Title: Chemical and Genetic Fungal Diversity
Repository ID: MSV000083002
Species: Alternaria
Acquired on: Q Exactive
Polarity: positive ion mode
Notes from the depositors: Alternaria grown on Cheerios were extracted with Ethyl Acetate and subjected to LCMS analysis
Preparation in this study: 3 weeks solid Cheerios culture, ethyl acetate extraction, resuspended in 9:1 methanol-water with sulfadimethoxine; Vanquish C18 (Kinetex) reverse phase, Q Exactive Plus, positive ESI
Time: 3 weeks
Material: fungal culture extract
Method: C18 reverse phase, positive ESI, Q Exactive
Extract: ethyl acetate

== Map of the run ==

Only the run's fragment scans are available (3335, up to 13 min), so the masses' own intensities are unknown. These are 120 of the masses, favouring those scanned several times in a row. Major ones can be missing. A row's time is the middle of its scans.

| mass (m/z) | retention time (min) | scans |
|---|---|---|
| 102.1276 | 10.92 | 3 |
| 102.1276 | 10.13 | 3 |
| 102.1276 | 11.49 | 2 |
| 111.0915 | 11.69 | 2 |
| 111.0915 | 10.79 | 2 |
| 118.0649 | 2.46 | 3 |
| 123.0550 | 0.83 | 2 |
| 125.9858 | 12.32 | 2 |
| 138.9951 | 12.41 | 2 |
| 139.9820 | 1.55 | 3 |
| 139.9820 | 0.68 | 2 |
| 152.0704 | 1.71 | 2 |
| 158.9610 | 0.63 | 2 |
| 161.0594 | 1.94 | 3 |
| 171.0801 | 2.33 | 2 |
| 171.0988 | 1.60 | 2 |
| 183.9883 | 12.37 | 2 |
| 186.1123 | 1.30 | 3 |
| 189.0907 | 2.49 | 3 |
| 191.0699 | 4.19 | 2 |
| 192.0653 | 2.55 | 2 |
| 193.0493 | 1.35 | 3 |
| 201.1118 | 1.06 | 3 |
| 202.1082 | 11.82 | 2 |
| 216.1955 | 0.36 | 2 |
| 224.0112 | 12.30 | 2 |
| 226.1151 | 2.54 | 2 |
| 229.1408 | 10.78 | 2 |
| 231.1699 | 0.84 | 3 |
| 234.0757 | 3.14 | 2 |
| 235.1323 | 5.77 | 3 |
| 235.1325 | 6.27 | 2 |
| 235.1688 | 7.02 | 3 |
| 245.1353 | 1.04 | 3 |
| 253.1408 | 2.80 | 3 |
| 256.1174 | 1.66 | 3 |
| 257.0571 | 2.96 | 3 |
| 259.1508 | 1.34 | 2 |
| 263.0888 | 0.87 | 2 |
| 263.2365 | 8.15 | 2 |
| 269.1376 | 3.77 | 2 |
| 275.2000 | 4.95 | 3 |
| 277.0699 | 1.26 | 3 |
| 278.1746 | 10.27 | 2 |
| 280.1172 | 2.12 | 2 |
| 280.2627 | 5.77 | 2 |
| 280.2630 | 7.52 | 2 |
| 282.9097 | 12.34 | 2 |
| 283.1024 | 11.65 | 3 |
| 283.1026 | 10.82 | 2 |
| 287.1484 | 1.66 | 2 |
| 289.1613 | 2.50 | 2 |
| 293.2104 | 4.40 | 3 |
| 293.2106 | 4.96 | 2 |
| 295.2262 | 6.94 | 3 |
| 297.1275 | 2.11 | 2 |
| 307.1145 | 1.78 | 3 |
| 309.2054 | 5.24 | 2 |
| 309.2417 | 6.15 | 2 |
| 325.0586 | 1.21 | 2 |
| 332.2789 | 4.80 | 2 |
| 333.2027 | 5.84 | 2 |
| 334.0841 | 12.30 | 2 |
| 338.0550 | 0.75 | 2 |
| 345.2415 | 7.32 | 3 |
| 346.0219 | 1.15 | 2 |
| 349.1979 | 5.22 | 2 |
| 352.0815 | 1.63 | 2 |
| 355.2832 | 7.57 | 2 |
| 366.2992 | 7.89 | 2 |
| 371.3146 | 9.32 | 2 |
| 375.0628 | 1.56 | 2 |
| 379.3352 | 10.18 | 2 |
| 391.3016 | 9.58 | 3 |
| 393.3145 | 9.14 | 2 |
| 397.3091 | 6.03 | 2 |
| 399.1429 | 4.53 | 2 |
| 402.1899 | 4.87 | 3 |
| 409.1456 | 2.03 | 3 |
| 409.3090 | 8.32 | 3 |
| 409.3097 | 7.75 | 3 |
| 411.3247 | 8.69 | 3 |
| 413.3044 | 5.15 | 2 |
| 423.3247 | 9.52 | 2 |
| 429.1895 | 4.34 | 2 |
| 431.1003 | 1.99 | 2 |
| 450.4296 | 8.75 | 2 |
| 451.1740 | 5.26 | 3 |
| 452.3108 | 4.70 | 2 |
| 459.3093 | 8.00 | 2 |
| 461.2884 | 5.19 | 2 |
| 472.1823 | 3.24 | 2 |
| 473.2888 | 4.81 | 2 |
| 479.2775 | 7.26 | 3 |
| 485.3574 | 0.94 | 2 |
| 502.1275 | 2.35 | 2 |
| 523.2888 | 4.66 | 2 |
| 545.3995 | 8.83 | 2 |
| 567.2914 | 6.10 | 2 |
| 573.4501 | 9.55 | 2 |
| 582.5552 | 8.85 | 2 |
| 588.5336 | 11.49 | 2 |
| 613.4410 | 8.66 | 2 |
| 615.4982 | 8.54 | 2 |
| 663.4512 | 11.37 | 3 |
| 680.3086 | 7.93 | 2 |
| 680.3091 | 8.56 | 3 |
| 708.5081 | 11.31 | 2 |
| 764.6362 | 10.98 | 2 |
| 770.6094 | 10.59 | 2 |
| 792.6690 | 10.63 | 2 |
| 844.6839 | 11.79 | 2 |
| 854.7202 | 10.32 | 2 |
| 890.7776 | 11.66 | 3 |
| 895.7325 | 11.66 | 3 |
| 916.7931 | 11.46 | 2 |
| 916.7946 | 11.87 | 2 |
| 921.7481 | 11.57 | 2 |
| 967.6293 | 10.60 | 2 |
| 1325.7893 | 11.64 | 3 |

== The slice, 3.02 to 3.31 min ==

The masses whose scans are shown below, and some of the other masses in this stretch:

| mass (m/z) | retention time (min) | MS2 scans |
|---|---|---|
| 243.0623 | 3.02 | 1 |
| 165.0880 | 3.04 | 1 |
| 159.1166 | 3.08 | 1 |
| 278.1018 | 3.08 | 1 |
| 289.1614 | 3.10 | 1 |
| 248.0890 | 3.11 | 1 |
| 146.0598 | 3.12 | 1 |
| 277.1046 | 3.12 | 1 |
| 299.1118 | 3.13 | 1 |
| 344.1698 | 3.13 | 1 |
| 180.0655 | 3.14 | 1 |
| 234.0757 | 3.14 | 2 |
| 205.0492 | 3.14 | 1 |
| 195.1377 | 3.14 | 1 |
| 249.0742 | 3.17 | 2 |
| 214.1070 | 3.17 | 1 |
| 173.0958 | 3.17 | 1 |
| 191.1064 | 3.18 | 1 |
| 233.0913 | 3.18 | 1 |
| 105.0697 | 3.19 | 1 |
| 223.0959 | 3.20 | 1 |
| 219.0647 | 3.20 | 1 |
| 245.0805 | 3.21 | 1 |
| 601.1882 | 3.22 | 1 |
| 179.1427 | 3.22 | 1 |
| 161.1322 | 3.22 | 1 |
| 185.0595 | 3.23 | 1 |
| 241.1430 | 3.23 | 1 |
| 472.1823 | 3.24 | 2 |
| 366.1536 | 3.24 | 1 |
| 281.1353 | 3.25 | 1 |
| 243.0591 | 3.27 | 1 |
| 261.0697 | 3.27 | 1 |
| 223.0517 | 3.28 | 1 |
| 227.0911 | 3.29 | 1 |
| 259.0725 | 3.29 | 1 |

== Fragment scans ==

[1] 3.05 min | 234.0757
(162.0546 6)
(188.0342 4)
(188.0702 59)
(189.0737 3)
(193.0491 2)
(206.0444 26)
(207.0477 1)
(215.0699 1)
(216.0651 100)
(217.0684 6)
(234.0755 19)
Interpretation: Ion C12H12NO4+, likely [M+H]+ of C12H11NO4; structure open.
Peak assignments: 234.0755: C12H12NO4+ (precursor) | 216.0651: C12H10NO3+ loss of H2O | 206.0444: C10H8NO4+ loss of C2H4 | 188.0702: C11H10NO2+ loss of CH2O2 | 162.0546: C9H8NO2+ loss of C3H4O2

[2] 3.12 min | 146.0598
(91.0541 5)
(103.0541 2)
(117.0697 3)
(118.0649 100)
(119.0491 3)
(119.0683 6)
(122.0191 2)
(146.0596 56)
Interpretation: Ion formula C9H8NO+; adduct and structure open.
Peak assignments: 146.0596: C9H8NO+ (precursor) | 118.0649: C8H8N+ loss of CO | 91.0541: C7H7+ loss of C2HNO

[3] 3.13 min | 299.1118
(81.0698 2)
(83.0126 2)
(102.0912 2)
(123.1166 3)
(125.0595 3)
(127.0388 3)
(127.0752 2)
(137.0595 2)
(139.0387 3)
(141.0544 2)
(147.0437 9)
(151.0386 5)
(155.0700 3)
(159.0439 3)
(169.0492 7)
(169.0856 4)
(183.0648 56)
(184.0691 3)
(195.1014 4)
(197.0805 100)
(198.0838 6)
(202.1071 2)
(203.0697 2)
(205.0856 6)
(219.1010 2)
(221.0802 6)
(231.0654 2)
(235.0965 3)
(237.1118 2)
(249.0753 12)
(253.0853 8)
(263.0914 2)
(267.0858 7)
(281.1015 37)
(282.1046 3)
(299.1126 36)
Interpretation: Ion formula C14H19O7+; adduct and structure open.
Peak assignments: 299.1126: C14H19O7+ (precursor) | 281.1015: C14H17O6+ loss of H2O | 267.0858: C13H15O6+ loss of CH4O | 249.0753: C13H13O5+ | 221.0802: C12H13O4+ loss of C2H6O3 | 205.0856: C12H13O3+ loss of C2H6O4 | 197.0805: C10H13O4+ | 183.0648: C9H11O4+ | 169.0856: C9H13O3+ | 169.0492: C8H9O4+ | 151.0386: C8H7O3+ | 147.0437: C9H7O2+

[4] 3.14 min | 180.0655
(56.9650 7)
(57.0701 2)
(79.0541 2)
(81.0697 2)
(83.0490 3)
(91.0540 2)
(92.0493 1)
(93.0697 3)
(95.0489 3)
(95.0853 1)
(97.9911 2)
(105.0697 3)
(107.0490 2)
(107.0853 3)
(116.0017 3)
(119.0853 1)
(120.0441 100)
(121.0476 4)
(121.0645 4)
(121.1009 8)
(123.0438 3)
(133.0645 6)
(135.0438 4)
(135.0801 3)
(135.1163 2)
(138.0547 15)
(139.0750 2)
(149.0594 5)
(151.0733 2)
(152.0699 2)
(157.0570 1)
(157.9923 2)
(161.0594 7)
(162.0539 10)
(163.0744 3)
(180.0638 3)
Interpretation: Ion C9H10NO3+, likely [M+H]+ of C9H9NO3; structure open.
Candidates for C9H9NO3 [M+H]+, with the chance of each: N-Acetylanthranilic acid, CC(=O)Nc1ccccc1C(=O)O 52% | 1-(3-hydroxy-3H-2,1-benzoxazol-1-yl)ethanone, CC(=O)N1OC(O)c2ccccc21 7% | not listed 41%
Peak assignments: 180.0638: C9H10NO3+ (precursor) | 162.0539: C9H8NO2+ loss of H2O | 138.0547: C7H8NO2+ loss of C2H2O | 135.0438: C8H7O2+ loss of CH3NO | 121.0645: C8H9O+ loss of CHNO2 | 120.0441: C7H6NO+ loss of C2H4O2

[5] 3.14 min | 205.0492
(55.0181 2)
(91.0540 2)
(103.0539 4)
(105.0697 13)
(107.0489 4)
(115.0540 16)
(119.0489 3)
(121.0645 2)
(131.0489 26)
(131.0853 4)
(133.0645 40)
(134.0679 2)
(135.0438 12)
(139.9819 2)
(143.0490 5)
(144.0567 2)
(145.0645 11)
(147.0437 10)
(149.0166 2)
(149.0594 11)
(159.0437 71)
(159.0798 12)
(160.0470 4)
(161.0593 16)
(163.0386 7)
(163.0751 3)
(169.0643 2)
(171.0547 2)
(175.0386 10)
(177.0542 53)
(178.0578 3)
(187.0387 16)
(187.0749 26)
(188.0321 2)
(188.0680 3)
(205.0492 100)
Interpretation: Ion formula C11H9O4+; adduct and structure open.
Peak assignments: 205.0492: C11H9O4+ (precursor) | 187.0387: C11H7O3+ loss of H2O | 177.0542: C10H9O3+ loss of CO | 175.0386: C10H7O3+ loss of CH2O | 163.0386: C9H7O3+ loss of C2H2O | 161.0593: C10H9O2+ loss of CO2 | 159.0437: C10H7O2+ loss of CH2O2 | 149.0594: C9H9O2+ loss of C2O2 | 147.0437: C9H7O2+ loss of C2H2O2 | 143.0490: C10H7O+ loss of CH2O3 | 135.0438: C8H7O2+ loss of C3H2O2 | 133.0645: C9H9O+ loss of C2O3 | 131.0489: C9H7O+ loss of C2H2O3 | 119.0489: C8H7O+ loss of C3H2O3 | 115.0540: C9H7+ loss of C2H2O4 | 107.0489: C7H7O+ loss of C4H2O3 | 105.0697: C8H9+ loss of C3O4 | 103.0539: C8H7+

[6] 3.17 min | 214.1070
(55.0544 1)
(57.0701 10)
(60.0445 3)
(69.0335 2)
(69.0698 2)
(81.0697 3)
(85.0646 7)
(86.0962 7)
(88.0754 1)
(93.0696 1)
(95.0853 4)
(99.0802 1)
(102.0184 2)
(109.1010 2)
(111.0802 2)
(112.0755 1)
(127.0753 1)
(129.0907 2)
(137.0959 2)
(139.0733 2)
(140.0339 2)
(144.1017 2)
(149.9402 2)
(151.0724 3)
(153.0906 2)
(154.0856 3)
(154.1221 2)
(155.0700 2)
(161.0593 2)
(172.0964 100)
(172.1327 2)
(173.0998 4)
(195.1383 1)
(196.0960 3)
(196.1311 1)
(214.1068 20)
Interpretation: Ion formula C10H16NO4+; adduct and structure open.
Peak assignments: 214.1068: C10H16NO4+ (precursor) | 172.0964: C8H14NO3+ loss of C2H2O | 95.0853: C7H11+ | 86.0962: C5H12N+ | 85.0646: C5H9O+ | 57.0701: C4H9+

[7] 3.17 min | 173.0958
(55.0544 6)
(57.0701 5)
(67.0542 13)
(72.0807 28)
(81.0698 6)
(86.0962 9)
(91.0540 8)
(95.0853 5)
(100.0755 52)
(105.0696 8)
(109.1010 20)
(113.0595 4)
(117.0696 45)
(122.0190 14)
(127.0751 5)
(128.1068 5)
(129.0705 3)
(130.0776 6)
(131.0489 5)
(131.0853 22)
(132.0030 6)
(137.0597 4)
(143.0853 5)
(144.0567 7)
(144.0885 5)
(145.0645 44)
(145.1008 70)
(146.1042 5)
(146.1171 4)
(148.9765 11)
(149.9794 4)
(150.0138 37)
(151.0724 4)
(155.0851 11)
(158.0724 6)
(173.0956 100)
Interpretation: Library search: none. No formula scored well. Losses from the precursor: H2O to 155.0851, CO to 145.1008, C2H4 to 145.0645, C2H2O to 131.0853. By mass alone: 155.0851 C12H11+, 145.1008 C11H13+, 143.0853 C11H11+, 131.0853 C10H11+, 117.0696 C9H9+, 109.1010 C8H13+, 105.0696 C8H9+, 95.0853 C7H11+, 91.0540 C7H7+, 81.0698 C6H9+, 67.0542 C5H7+, 57.0701 C4H9+, 55.0544 C4H7+.

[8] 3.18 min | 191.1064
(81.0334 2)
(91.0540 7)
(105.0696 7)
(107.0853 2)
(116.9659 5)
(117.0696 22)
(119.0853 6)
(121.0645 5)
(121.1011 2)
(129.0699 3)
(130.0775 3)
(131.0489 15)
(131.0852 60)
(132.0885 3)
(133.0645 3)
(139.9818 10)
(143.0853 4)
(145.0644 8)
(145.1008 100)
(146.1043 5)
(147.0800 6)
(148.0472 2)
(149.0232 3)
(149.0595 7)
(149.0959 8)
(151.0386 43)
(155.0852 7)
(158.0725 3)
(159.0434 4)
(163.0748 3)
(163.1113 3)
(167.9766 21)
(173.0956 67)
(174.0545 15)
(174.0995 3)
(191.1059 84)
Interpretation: Ion formula C12H15O2+; adduct and structure open.
Peak assignments: 191.1059: C12H15O2+ (precursor) | 173.0956: C12H13O+ loss of H2O | 155.0852: C12H11+ loss of 2 H2O | 149.0959: C10H13O+ loss of C2H2O | 149.0595: C9H9O2+ loss of C3H6 | 147.0800: C10H11O+ loss of C2H4O | 145.1008: C11H13+ loss of CH2O2 | 145.0644: C10H9O+ loss of C2H6O | 131.0852: C10H11+ loss of C2H4O2 | 131.0489: C9H7O+ loss of C3H8O | 121.0645: C8H9O+ loss of C4H6O | 119.0853: C9H11+ loss of C3H4O2 | 117.0696: C9H9+ loss of C3H6O2 | 105.0696: C8H9+ loss of C4H6O2 | 91.0540: C7H7+

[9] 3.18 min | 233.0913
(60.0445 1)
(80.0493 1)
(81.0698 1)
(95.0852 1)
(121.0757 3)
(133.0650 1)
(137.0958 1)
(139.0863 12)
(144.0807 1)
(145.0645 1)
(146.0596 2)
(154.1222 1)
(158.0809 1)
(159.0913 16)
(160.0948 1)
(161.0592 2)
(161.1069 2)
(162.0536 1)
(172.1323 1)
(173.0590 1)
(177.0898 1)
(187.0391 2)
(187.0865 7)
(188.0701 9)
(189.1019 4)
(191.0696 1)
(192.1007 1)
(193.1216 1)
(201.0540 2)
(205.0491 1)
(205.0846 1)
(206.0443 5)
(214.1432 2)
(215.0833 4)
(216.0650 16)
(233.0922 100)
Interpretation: Ion C12H13N2O3+, likely [M+H]+ of C12H12N2O3; structure open.
Peak assignments: 233.0922: C12H13N2O3+ (precursor) | 216.0650: C12H10NO3+ loss of NH3 | 191.0696: C11H11O3+ loss of CH2N2 | 189.1019: C11H13N2O+ loss of CO2 | 188.0701: C11H10NO2+ loss of CH3NO | 187.0865: C11H11N2O+ loss of CH2O2 | 187.0391: C11H7O3+ loss of CH6N2 | 177.0898: C11H13O2+ loss of CN2O | 173.0590: C11H9O2+ loss of CH4N2O | 161.1069: C10H13N2+ loss of C2O3 | 161.0592: C10H9O2+ loss of C2H4N2O | 159.0913: C10H11N2+ loss of C2H2O3 | 146.0596: C9H8NO+ loss of C3H5NO2 | 144.0807: C10H10N+ loss of C2H3NO3 | 137.0958: C9H13O+ loss of C3N2O2 | 121.0757: C7H9N2+ | 81.0698: C6H9+ | 80.0493: C5H6N+ | 60.0445: C2H6NO+

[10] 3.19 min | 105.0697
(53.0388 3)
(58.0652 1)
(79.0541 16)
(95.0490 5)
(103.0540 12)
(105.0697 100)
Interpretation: Ion formula C8H9+; adduct and structure open.
Peak assignments: 105.0697: C8H9+ (precursor) | 79.0541: C6H7+ loss of C2H2 | 53.0388: C4H5+ loss of C4H4

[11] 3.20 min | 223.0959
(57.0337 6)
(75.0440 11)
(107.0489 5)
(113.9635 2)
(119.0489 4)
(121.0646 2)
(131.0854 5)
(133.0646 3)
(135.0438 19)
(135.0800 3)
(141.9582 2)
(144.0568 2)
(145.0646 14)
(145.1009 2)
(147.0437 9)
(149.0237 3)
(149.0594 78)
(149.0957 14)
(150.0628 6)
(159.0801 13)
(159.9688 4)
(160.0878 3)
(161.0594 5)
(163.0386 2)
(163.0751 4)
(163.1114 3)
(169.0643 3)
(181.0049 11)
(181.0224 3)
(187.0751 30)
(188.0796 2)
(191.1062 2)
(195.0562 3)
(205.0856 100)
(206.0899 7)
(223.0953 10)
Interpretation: Ion C12H15O4+, likely [M+H]+ of C12H14O4; structure open.
Peak assignments: 223.0953: C12H15O4+ (precursor) | 205.0856: C12H13O3+ loss of H2O | 187.0751: C12H11O2+ loss of 2 H2O | 161.0594: C10H9O2+ loss of C2H6O2 | 159.0801: C11H11O+ loss of CH2O2 + H2O | 149.0957: C10H13O+ loss of C2H2O3 | 149.0594: C9H9O2+ loss of C3H6O2 | 147.0437: C9H7O2+ loss of C3H8O2 | 145.0646: C10H9O+ loss of C2H6O3 | 135.0438: C8H7O2+ loss of C4H8O2 | 131.0854: C10H11+ loss of C2H4O4 | 107.0489: C7H7O+ | 75.0440: C3H7O2+ | 57.0337: C3H5O+

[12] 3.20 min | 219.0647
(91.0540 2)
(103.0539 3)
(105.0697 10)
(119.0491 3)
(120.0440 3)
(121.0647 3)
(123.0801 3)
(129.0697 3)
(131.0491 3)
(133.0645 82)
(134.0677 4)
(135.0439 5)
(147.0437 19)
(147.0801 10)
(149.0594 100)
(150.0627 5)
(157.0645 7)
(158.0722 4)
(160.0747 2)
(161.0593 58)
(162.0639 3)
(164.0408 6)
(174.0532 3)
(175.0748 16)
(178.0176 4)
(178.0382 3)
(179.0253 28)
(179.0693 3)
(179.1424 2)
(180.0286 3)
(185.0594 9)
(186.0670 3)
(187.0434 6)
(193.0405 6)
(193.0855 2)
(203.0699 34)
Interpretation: Ion formula C12H11O4+; adduct and structure open.
Peak assignments: 175.0748: C11H11O2+ loss of CO2 | 161.0593: C10H9O2+ loss of C2H2O2 | 157.0645: C11H9O+ loss of CH2O3 | 149.0594: C9H9O2+ loss of C3H2O2 | 147.0801: C10H11O+ loss of C2O3 | 147.0437: C9H7O2+ loss of C3H4O2 | 135.0439: C8H7O2+ loss of C4H4O2 | 133.0645: C9H9O+ loss of C3H2O3 | 105.0697: C8H9+

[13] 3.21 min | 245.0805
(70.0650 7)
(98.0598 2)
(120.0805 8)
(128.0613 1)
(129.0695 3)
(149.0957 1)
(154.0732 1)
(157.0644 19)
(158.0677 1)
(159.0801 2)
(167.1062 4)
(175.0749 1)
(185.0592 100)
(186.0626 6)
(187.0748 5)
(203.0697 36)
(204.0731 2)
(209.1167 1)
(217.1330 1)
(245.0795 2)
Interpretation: Ion formula C14H13O4+; adduct and structure open.
Peak assignments: 245.0795: C14H13O4+ (precursor) | 203.0697: C12H11O3+ loss of C2H2O | 187.0748: C12H11O2+ loss of C2H2O2 | 185.0592: C12H9O2+ loss of C2H4O2 | 157.0644: C11H9O+ loss of C3H4O3

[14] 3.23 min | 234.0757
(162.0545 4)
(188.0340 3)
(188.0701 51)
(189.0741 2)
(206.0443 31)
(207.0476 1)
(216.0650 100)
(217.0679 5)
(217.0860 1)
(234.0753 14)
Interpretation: Ion C12H12NO4+, likely [M+H]+ of C12H11NO4; structure open.
Peak assignments: 234.0753: C12H12NO4+ (precursor) | 216.0650: C12H10NO3+ loss of H2O | 206.0443: C10H8NO4+ loss of C2H4 | 188.0701: C11H10NO2+ loss of CH2O2 | 162.0545: C9H8NO2+ loss of C3H4O2

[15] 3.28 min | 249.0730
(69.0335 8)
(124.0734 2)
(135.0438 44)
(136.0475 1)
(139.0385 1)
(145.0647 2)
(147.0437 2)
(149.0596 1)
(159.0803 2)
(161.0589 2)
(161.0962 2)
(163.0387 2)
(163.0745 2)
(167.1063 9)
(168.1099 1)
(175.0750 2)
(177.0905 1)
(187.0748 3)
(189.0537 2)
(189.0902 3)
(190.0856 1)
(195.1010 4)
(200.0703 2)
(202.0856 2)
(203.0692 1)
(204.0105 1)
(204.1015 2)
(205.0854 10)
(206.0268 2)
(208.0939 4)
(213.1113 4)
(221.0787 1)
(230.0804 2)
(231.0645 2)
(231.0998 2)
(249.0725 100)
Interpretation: Best ion formula, uncertain: C11H14NaO5+. A better scan would help confirm this.
Peak assignments: 249.0725: C11H14NaO5+ (precursor) | 189.0537: C11H9O3+ | 175.0750: C11H11O2+ | 163.0387: C9H7O3+ | 161.0589: C10H9O2+ | 147.0437: C9H7O2+ | 145.0647: C10H9O+ | 135.0438: C8H7O2+ | 69.0335: C4H5O+

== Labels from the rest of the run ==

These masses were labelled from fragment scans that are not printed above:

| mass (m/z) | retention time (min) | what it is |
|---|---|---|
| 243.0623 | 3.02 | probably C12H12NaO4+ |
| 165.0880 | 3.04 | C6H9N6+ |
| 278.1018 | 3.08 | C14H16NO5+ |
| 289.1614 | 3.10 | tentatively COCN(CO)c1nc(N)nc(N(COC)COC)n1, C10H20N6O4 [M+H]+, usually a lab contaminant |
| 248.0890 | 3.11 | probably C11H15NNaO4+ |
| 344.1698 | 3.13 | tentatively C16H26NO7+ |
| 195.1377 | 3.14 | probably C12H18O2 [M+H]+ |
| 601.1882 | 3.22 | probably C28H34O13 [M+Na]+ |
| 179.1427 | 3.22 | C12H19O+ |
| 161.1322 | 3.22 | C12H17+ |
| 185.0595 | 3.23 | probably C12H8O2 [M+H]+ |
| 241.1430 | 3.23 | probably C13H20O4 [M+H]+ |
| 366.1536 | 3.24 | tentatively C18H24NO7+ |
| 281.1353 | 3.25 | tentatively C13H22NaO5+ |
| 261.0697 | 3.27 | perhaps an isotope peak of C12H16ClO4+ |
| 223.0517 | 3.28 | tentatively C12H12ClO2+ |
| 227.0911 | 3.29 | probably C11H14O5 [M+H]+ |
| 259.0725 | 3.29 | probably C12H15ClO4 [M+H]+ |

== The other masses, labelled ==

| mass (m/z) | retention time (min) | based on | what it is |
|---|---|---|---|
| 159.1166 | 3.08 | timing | probably [M+H-2H2O]+ of the molecule that gives 195.1377 (C12H18O2) |
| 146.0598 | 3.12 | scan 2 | C9H8NO+ |
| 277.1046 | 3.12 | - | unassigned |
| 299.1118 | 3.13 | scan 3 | C14H19O7+ |
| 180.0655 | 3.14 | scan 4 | probably C9H9NO3 [M+H]+ |
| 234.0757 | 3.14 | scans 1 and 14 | probably C12H11NO4 [M+H]+ |
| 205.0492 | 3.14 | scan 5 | C11H9O4+ |
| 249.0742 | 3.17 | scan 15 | tentatively C11H14NaO5+ |
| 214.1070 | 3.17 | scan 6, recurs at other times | C10H16NO4+ (perhaps background, or a peak's tail) |
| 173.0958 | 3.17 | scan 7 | unassigned |
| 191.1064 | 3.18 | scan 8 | C12H15O2+ |
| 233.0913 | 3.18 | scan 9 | probably C12H12N2O3 [M+H]+ |
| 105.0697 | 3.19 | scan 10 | C8H9+ |
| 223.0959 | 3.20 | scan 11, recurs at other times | probably C12H14O4 [M+H]+ (perhaps background, or a peak's tail) |
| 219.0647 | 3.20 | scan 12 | C12H11O4+ |
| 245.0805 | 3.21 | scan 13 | C14H13O4+ |
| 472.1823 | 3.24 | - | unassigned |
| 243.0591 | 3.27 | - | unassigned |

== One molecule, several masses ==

- At 3.14 min, 2 masses probably come from one molecule, C12H18O2: 195.1377 [M+H]+ and 159.1166 [M+H-2H2O]+.